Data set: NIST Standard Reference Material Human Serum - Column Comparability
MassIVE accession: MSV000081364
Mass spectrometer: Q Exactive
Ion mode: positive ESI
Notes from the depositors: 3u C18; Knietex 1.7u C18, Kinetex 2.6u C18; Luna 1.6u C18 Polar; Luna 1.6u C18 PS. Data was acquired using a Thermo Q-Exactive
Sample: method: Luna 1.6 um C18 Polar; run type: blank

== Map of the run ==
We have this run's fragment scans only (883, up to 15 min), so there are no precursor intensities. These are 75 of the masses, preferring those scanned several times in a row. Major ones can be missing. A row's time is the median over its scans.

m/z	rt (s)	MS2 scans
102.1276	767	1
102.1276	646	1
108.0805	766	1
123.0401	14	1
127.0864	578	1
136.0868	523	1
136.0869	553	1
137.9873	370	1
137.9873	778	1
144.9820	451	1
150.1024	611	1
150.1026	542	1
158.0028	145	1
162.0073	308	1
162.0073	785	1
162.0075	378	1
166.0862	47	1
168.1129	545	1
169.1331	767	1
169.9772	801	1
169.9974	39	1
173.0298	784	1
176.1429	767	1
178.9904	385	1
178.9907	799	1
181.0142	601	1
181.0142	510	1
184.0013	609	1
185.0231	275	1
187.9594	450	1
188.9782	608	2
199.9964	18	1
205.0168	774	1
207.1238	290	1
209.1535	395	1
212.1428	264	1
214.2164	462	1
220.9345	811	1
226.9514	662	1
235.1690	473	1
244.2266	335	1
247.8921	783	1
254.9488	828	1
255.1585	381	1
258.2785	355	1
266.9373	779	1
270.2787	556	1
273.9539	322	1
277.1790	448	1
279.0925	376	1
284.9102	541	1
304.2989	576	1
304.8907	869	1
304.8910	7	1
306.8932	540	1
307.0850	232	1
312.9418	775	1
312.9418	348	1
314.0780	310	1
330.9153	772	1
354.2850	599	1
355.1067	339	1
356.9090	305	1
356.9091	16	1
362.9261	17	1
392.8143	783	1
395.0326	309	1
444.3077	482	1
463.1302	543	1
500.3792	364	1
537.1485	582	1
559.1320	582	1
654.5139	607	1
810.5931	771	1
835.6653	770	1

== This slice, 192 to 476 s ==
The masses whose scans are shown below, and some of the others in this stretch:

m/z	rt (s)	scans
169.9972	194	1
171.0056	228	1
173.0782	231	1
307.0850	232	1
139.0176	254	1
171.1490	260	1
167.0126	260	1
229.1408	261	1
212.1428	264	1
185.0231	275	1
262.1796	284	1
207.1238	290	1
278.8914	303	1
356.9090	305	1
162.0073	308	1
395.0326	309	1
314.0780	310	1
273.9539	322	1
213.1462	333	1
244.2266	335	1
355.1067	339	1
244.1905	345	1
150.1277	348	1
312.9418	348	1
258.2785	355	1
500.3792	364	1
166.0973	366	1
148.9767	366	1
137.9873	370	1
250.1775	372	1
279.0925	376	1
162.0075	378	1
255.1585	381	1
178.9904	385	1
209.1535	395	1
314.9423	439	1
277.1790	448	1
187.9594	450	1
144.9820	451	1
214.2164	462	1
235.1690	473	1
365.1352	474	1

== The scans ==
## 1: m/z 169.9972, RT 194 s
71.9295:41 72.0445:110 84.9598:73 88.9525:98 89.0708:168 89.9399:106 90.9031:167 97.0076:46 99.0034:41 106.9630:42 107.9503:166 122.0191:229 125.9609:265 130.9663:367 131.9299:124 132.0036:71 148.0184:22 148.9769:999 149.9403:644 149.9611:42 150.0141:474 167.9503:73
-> Reads as inorganic or metal-containing ion. Estimated probability 0.80.

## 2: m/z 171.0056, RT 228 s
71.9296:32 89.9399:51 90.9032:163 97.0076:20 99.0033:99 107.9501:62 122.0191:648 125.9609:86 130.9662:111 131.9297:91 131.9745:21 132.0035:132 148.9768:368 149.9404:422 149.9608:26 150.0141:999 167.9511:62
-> Reads as inorganic or metal-containing ion. A better scan would help confirm this. Estimated probability 0.78.

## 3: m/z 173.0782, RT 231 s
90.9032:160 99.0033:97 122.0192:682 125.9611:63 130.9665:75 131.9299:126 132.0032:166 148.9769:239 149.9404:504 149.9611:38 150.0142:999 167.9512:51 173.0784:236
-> Best ion formula, uncertain: C6H14NaO4+. This spectrum alone may not be enough to confirm it. Much of the strong signal is not assigned to this ion.

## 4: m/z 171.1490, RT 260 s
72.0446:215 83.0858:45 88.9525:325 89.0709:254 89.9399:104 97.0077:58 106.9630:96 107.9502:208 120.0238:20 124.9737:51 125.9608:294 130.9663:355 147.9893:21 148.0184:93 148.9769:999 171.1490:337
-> Best ion formula, uncertain: C9H19N2O+. A better scan would help confirm this. Much of the strong signal is not assigned to this ion.

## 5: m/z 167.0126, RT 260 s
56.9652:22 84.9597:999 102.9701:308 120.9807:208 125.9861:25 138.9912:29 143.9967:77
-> Reads as inorganic or metal-containing ion. Estimated probability 0.80.

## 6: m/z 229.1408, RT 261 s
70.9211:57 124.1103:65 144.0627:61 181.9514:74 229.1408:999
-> The ion is C10H22NaO4+. Another ion of the same compound would help confirm this.

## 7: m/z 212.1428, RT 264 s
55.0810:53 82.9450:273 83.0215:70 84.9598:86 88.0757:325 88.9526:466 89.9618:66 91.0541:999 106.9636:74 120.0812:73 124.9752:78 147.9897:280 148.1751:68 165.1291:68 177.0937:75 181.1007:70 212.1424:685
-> The ion is C15H18N+.

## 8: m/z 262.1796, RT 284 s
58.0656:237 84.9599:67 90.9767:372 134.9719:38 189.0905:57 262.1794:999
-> Best ion formula, uncertain: C16H24NO2+. This spectrum alone may not be enough to confirm it.

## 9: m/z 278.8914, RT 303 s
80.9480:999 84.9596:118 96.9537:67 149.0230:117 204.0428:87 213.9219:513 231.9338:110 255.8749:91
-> Reads as inorganic or metal-containing ion. Estimated probability 0.80.

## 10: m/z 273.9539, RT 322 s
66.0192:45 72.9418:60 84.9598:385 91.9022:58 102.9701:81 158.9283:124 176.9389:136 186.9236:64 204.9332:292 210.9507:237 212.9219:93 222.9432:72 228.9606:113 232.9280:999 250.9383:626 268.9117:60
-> Reads as inorganic or metal-containing ion. Estimated probability 0.80.

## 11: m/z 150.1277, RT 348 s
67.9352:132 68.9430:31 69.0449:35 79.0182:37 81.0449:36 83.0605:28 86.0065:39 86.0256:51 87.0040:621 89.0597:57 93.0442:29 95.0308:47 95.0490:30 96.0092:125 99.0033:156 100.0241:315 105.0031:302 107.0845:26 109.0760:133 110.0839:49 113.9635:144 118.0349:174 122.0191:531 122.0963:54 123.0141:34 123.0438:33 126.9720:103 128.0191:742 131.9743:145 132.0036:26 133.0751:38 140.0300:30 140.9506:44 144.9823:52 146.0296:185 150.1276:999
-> Best ion formula, uncertain: C10H16N+. This spectrum alone may not be enough to confirm it. Much of the strong signal is not assigned to this ion.

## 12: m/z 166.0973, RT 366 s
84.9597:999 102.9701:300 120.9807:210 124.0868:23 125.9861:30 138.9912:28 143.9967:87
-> Best ion formula, uncertain: C8H12N3O+. This spectrum alone may not be enough to confirm it. Much of the strong signal is not assigned to this ion.

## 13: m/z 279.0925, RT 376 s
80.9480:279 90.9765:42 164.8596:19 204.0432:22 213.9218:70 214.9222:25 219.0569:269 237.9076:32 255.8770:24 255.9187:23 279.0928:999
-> Best ion formula, uncertain: C18H16OP+. A better scan would help confirm this.

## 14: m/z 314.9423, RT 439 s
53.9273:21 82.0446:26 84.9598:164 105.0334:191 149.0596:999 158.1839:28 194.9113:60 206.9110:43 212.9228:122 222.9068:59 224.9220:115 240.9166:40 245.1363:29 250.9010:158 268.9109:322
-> Reads as inorganic or metal-containing ion. Estimated probability 0.80.

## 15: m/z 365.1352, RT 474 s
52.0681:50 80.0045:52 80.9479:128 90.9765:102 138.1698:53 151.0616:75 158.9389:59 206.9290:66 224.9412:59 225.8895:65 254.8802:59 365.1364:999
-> The ion is C20H22NaO5+. Another ion of the same compound would help confirm this.

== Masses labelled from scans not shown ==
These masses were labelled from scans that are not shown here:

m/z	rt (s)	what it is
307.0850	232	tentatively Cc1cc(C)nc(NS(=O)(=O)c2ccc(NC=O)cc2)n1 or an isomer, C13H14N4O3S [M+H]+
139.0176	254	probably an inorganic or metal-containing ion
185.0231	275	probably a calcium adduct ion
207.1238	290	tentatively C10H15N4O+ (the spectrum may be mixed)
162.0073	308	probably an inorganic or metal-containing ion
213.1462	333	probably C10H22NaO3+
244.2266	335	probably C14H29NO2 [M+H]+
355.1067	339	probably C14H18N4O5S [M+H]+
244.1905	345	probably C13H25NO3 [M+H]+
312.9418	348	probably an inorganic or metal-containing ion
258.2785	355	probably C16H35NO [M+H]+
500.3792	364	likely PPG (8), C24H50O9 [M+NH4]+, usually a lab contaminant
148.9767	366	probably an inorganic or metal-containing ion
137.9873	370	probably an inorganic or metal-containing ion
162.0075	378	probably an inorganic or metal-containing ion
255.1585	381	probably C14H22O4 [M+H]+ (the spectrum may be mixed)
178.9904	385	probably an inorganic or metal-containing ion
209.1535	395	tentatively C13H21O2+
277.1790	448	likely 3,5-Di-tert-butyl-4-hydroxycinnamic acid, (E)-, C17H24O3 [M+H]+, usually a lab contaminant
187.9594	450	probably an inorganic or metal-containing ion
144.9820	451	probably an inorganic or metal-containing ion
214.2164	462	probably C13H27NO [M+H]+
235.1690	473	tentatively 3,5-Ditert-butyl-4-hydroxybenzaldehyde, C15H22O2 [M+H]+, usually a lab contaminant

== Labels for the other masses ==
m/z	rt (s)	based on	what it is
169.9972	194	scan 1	probably an inorganic or metal-containing ion
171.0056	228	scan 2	probably an inorganic or metal-containing ion
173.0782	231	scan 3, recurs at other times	tentatively C6H14NaO4+ (the spectrum may be mixed) (perhaps background, or a peak's tail)
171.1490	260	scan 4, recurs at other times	tentatively C9H19N2O+ (the spectrum may be mixed) (perhaps background, or a peak's tail)
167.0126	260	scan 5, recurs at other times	probably an inorganic or metal-containing ion (perhaps background, or a peak's tail)
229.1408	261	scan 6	probably C10H22NaO4+
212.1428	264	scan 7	probably C15H18N+
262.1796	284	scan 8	tentatively C16H24NO2+
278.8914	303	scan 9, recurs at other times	probably an inorganic or metal-containing ion (perhaps background, or a peak's tail)
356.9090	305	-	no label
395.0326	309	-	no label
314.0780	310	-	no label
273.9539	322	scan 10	probably an inorganic or metal-containing ion
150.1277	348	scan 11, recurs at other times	tentatively C10H16N+ (the spectrum may be mixed) (perhaps background, or a peak's tail)
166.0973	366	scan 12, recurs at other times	tentatively C8H12N3O+ (the spectrum may be mixed) (perhaps background, or a peak's tail)
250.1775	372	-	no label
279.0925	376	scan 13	tentatively C18H16OP+
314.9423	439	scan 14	probably an inorganic or metal-containing ion
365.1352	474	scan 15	probably C20H22NaO5+